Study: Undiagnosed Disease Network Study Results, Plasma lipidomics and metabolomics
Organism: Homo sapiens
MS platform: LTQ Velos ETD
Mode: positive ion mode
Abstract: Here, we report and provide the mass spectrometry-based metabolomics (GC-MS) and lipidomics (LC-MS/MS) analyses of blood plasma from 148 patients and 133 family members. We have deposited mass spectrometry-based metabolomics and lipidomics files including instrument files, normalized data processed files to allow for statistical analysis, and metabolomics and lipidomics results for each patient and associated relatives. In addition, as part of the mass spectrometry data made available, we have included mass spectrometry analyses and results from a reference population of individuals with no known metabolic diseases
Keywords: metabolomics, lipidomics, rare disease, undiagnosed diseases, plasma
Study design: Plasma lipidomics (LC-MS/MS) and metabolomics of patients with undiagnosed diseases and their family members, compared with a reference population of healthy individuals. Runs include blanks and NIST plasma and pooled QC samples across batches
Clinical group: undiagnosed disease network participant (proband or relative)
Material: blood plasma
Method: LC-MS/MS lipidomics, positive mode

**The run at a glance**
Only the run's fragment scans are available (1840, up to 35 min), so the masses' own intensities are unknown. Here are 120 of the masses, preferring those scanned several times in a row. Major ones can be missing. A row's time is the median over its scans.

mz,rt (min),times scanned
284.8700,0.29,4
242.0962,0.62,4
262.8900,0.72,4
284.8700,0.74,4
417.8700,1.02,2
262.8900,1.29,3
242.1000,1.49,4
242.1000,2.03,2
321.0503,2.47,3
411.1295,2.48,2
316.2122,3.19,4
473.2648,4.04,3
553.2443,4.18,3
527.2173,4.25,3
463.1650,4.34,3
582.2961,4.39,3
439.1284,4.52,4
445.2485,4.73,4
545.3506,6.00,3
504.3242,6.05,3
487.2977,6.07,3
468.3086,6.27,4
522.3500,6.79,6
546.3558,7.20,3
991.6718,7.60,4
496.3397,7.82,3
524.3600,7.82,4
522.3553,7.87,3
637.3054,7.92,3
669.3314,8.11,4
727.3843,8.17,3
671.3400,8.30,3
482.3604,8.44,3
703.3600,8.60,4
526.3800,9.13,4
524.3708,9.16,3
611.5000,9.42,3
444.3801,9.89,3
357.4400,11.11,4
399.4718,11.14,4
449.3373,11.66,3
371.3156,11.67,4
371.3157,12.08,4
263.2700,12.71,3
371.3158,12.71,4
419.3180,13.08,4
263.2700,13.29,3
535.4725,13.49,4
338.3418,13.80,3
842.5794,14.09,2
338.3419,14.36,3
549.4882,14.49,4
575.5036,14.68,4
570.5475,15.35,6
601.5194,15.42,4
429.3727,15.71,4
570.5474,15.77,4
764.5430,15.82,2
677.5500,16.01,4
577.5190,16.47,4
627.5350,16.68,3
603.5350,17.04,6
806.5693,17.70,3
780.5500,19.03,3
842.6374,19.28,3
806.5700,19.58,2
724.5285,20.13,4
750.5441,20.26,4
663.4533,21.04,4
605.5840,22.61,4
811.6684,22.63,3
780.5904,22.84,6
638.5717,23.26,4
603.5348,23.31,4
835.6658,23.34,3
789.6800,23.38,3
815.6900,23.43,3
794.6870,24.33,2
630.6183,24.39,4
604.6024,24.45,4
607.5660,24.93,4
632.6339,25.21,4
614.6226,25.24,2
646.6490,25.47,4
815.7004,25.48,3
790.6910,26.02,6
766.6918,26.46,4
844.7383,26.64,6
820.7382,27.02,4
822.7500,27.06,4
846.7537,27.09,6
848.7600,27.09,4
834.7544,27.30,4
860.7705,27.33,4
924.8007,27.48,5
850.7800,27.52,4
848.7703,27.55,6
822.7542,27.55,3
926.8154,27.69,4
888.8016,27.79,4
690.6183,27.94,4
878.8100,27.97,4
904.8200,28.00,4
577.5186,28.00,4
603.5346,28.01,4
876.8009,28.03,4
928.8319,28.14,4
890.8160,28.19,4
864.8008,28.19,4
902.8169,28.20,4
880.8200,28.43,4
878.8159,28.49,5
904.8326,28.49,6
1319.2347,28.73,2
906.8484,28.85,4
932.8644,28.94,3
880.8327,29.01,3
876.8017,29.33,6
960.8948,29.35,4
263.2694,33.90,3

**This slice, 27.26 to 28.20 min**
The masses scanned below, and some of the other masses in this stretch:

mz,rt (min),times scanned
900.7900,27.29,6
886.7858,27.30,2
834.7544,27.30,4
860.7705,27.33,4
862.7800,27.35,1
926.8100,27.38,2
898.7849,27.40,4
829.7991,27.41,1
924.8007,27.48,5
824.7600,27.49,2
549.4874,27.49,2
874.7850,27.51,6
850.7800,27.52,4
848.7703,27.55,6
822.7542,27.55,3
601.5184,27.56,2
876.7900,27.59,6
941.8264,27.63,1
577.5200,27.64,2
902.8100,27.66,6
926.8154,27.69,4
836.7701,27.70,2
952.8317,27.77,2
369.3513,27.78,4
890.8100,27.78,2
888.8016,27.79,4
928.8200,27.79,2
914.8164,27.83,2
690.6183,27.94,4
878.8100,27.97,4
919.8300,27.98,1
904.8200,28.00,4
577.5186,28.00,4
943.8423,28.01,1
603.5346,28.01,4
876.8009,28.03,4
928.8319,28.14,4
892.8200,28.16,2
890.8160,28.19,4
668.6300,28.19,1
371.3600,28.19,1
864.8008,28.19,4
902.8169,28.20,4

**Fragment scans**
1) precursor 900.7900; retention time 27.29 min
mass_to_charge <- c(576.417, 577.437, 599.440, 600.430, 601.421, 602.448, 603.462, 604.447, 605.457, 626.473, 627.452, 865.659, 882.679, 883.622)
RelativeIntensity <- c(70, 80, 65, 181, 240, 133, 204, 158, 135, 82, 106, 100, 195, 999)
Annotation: Best ion formula, uncertain: C57H104NO6+. The selected precursor is its M+2 isotope peak.

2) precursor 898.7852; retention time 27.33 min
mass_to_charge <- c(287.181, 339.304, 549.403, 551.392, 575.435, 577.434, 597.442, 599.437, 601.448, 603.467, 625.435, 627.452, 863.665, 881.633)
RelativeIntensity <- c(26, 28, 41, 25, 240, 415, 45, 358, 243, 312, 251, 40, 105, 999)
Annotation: Best ion formula, uncertain: C57H104NO6+. Some main peaks are unassigned, so the spectrum may be mixed.

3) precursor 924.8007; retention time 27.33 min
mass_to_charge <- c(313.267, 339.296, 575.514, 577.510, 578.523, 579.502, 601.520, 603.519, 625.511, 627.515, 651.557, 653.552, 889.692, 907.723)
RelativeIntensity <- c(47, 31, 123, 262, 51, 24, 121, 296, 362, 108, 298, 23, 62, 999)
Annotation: Ion formula C59H106NO6+; adduct and structure open.

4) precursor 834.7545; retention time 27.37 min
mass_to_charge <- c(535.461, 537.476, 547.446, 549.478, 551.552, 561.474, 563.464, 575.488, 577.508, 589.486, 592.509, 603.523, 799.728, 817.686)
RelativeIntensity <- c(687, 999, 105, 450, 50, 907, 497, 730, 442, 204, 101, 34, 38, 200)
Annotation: Best ion formula, uncertain: C52H100NO6+. Likely class: Glycerolipids. A better scan would help confirm this.
Fragment ions: 592.509: C37H68O5+•; 577.508: C36H67NO4+•; 561.474: C35H63NO4+•; 535.461: C33H61NO4+•

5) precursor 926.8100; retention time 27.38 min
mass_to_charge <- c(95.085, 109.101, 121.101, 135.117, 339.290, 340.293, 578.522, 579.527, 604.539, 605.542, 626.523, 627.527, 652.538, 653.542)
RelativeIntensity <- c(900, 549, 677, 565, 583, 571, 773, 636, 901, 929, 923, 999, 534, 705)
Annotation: Ion formula C59H106NO6+; adduct and structure open. The selected precursor is its M+2 isotope peak.

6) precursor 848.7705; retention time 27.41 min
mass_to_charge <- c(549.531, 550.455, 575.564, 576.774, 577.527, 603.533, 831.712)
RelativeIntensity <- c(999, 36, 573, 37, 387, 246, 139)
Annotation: Ion formula C53H102NO6+; adduct and structure open.

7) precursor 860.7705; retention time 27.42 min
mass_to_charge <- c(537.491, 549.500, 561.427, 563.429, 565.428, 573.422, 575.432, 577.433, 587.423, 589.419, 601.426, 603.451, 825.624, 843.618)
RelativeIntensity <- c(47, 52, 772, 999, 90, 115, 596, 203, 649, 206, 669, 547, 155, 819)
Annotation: Best ion formula, uncertain: C54H102NO6+.

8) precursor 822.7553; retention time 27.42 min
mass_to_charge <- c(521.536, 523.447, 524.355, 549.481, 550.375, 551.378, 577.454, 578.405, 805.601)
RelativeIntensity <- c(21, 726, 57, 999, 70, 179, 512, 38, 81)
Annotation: Best ion formula, uncertain: C51H100NO6+. Some main peaks are unassigned, so the spectrum may be mixed.

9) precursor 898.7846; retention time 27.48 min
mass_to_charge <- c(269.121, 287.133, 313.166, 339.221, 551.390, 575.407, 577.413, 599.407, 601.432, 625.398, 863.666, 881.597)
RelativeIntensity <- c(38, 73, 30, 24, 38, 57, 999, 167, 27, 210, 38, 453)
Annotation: Best ion formula, uncertain: C57H104NO6+. A better scan would help confirm this. Some main peaks are unassigned, so the spectrum may be mixed.

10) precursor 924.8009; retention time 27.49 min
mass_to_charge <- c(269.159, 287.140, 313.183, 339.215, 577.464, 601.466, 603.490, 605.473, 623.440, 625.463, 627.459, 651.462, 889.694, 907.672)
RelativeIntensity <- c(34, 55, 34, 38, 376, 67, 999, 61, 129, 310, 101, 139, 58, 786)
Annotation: Best ion formula, uncertain: C59H106NO6+. Some main peaks are unassigned, so the spectrum may be mixed.

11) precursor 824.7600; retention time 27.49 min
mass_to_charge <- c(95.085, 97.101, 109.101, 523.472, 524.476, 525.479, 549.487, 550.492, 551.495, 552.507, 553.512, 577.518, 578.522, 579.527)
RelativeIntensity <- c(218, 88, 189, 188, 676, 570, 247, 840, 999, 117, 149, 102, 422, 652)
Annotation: Best ion formula, uncertain: C51H100NO6+. The selected precursor is its M+2 isotope peak.

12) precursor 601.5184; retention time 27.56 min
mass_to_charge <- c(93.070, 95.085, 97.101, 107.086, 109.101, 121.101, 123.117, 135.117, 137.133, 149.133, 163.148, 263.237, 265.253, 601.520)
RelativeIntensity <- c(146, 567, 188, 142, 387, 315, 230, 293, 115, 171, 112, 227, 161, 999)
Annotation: Best ion formula, uncertain: C39H69O4+.
Fragment ions: 601.520: precursor; 265.253: C18H33O+; 263.237: C18H31O+; 163.148: C12H19+; 149.133: C11H17+; 137.133: C10H17+; 135.117: C10H15+; 123.117: C9H15+; 121.101: C9H13+; 109.101: C8H13+; 107.086: C8H11+; 97.101: C7H13+; 95.085: C7H11+; 93.070: C7H9+

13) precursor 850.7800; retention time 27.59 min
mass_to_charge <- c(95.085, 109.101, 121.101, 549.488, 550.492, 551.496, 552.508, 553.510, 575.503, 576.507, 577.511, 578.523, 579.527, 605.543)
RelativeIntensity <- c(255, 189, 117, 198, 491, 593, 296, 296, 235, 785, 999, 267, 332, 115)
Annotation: Best ion formula, uncertain: C53H102NO6+. The selected precursor is its M+2 isotope peak.

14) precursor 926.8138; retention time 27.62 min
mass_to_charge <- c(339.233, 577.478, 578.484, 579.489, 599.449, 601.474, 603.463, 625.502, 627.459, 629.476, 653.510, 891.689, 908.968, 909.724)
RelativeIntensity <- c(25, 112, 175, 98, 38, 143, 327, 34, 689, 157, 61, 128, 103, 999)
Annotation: Ion formula C59H108NO6+; adduct and structure open. A better scan would help confirm this. Some main peaks are unassigned, so the spectrum may be mixed.

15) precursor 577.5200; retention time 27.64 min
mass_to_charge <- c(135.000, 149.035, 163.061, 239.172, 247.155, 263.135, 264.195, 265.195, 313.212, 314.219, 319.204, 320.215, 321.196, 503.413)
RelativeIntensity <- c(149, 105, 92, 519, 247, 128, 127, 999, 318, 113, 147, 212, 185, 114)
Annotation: Ion formula C37H69O4+; adduct and structure open. A better scan would help confirm this. Some main peaks are unassigned, so the spectrum may be mixed.

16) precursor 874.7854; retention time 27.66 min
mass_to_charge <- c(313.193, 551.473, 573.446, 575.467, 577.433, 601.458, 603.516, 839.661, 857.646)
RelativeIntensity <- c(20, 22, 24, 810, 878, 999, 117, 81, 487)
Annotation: Best ion formula, uncertain: C55H104NO6+.

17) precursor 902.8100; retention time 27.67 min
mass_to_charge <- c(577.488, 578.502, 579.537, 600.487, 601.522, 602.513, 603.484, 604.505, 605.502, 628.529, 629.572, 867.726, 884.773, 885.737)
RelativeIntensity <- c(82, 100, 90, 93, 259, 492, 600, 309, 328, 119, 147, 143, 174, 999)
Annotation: Best ion formula, uncertain: C57H106NO6+. The selected precursor is its M+2 isotope peak.

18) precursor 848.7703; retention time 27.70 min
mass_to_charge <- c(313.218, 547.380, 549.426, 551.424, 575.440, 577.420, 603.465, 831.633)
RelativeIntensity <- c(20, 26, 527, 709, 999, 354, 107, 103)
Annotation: Ion formula C53H102NO6+; adduct and structure open. A better scan would help confirm this. Some main peaks are unassigned, so the spectrum may be mixed.

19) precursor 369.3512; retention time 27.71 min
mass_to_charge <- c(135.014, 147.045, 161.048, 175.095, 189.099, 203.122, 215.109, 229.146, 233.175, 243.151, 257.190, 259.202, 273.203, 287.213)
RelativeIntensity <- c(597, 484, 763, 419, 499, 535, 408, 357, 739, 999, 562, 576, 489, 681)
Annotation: Ion formula C27H45+; adduct and structure open. A better scan would help confirm this. Some main peaks are unassigned, so the spectrum may be mixed.

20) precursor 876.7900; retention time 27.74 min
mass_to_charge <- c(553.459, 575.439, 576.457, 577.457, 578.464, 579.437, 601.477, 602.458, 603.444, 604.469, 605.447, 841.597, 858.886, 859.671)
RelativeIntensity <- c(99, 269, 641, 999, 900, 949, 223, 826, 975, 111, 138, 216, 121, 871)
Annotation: Best ion formula, uncertain: C55H104NO6+. The selected precursor is its M+2 isotope peak.

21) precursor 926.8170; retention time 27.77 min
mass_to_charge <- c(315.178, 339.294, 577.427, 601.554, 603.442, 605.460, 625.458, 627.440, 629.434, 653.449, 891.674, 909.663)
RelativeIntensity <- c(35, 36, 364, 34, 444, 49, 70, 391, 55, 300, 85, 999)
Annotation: Ion formula C59H108NO6+; adduct and structure open. A better scan would help confirm this. Some main peaks are unassigned, so the spectrum may be mixed.

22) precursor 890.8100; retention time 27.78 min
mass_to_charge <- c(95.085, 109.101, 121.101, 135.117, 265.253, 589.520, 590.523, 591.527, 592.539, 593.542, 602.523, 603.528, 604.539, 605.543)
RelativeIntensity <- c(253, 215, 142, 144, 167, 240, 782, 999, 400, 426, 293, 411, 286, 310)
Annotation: Ion formula C56H106NO6+; adduct and structure open. The selected precursor is its M+2 isotope peak.

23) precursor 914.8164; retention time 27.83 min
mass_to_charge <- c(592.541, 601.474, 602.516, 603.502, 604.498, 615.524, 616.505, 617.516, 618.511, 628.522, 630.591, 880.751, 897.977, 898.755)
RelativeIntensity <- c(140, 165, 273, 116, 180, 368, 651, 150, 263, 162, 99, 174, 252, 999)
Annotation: Best ion formula, uncertain: C58H108NO6+.

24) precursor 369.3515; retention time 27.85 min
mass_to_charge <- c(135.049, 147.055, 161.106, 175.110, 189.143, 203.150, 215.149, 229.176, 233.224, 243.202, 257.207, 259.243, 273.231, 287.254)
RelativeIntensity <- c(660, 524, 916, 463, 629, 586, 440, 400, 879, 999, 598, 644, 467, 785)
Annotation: Ion formula C27H45+; adduct and structure open. A better scan would help confirm this. Some main peaks are unassigned, so the spectrum may be mixed.

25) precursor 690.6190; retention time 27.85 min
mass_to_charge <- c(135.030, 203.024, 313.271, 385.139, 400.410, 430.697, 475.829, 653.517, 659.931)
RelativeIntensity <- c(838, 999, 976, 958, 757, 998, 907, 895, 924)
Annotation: Best ion formula, uncertain: C47H80NO2+. A better scan would help confirm this.

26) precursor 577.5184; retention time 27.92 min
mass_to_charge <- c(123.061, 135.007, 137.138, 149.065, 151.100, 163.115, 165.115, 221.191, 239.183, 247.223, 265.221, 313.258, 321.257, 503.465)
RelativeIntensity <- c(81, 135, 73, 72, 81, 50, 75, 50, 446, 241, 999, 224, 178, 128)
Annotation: Ion formula C37H69O4+; adduct and structure open. A better scan would help confirm this. Some main peaks are unassigned, so the spectrum may be mixed.

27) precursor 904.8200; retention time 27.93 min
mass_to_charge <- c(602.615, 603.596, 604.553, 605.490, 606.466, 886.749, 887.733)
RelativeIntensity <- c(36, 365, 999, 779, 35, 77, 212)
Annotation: Best ion formula, uncertain: C57H108NO6+. The selected precursor is its M+2 isotope peak.

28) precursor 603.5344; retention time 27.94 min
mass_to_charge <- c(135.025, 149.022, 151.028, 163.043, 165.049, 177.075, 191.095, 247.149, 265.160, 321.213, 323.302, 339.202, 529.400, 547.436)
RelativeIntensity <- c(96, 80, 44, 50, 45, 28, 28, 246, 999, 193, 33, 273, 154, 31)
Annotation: Best ion formula, uncertain: C39H71O4+. A better scan would help confirm this.

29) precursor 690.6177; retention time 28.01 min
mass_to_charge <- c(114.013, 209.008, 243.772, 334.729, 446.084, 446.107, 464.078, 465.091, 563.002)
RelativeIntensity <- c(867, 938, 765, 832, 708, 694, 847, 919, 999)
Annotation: Best ion formula, uncertain: C47H80NO2+. A better scan would help confirm this.

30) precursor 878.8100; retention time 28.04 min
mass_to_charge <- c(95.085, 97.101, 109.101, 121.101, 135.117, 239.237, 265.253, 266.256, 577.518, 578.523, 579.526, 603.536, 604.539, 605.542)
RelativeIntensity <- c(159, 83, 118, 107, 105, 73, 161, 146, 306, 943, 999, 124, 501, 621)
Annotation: Best ion formula, uncertain: C55H106NO6+. The selected precursor is its M+2 isotope peak.

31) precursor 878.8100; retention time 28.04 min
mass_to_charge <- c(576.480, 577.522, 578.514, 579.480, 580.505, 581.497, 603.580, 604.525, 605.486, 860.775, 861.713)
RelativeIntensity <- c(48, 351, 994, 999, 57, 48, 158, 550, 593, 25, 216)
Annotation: Best ion formula, uncertain: C55H106NO6+. The selected precursor is its M+2 isotope peak.

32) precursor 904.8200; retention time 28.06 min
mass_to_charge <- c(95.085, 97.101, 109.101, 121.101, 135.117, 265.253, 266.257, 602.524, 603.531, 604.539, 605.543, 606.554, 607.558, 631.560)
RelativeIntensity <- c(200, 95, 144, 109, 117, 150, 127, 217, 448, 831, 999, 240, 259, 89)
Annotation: Best ion formula, uncertain: C57H108NO6+. The selected precursor is its M+2 isotope peak.

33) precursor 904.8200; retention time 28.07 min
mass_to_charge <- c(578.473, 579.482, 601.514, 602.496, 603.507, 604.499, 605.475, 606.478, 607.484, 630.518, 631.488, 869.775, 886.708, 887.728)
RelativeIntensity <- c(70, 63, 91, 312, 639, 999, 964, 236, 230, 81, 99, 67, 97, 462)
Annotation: Best ion formula, uncertain: C57H108NO6+. The selected precursor is its M+2 isotope peak.

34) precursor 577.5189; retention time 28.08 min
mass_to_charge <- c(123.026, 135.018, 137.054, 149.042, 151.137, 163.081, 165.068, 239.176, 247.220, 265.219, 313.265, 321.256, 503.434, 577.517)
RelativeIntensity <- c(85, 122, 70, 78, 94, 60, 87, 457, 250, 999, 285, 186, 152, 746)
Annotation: Best ion formula, uncertain: C37H69O4+. A better scan would help confirm this.

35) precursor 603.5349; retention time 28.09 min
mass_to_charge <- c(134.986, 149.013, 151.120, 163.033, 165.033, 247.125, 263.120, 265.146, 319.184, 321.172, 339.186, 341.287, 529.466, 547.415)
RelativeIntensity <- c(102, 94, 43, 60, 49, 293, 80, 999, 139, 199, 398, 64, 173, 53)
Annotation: Best ion formula, uncertain: C39H71O4+. Some main peaks are unassigned, so the spectrum may be mixed.

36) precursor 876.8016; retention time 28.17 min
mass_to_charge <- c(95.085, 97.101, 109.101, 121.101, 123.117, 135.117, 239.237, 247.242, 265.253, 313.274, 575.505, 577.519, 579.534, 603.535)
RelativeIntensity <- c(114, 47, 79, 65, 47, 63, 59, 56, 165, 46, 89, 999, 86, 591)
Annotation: [M+NH4]+ of TG 52:2, C55H102O6 (rule-based lipid annotation). Sum composition; the individual chains are not resolved.
Fragment ions: 603.535: C39H71O4+; 579.534: C37H71O4+; 577.519: C37H69O4+; 575.505: C37H67O4+; 313.274: C19H37O3+; 265.253: C18H33O+; 247.242: C18H31+; 239.237: C16H31O+; 135.117: C10H15+; 123.117: C9H15+; 121.101: C9H13+; 109.101: C8H13+; 97.101: C7H13+; 95.085: C7H11+

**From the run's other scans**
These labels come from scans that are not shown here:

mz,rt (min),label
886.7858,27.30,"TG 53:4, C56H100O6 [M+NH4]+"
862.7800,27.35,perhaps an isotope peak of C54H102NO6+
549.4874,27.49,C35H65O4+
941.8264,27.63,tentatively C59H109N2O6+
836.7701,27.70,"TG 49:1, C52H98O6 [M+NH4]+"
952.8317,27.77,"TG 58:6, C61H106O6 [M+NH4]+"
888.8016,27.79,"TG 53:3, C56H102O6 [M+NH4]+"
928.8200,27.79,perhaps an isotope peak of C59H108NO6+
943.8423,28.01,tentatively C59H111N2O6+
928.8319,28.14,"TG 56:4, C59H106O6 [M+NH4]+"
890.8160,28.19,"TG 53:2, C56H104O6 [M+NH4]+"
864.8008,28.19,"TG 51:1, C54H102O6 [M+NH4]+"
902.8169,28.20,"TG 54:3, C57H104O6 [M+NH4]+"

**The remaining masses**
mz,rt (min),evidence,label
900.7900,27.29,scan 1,perhaps an isotope peak of C57H104NO6+
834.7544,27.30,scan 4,tentatively C52H100NO6+
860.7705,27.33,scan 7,tentatively C54H102NO6+
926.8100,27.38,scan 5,perhaps an isotope peak of C59H106NO6+
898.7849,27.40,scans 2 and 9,tentatively C57H104NO6+ (the spectrum may be mixed)
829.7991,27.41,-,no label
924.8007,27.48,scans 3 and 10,probably C59H106NO6+
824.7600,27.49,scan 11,perhaps an isotope peak of C51H100NO6+
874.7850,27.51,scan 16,tentatively C55H104NO6+
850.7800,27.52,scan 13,perhaps an isotope peak of C53H102NO6+
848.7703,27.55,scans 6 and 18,probably C53H102NO6+
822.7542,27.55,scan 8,tentatively C51H100NO6+ (the spectrum may be mixed)
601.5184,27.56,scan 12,tentatively C39H69O4+
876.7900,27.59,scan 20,perhaps an isotope peak of C55H104NO6+
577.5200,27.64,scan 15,probably C37H69O4+ (the spectrum may be mixed)
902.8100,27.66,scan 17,perhaps an isotope peak of C57H106NO6+
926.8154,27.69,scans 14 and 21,probably C59H108NO6+ (the spectrum may be mixed)
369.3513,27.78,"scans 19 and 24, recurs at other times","probably C27H45+ (the spectrum may be mixed) (perhaps background, or a peak's tail)"
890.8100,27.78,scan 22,perhaps an isotope peak of C56H106NO6+
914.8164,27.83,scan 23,tentatively C58H108NO6+
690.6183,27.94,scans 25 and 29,tentatively C47H80NO2+
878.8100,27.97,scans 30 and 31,perhaps an isotope peak of C55H106NO6+
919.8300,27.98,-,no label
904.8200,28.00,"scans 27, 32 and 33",perhaps an isotope peak of C57H108NO6+
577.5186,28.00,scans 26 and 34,probably C37H69O4+ (the spectrum may be mixed)
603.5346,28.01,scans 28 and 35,tentatively C39H71O4+
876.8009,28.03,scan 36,"TG 52:2, C55H102O6 [M+NH4]+"
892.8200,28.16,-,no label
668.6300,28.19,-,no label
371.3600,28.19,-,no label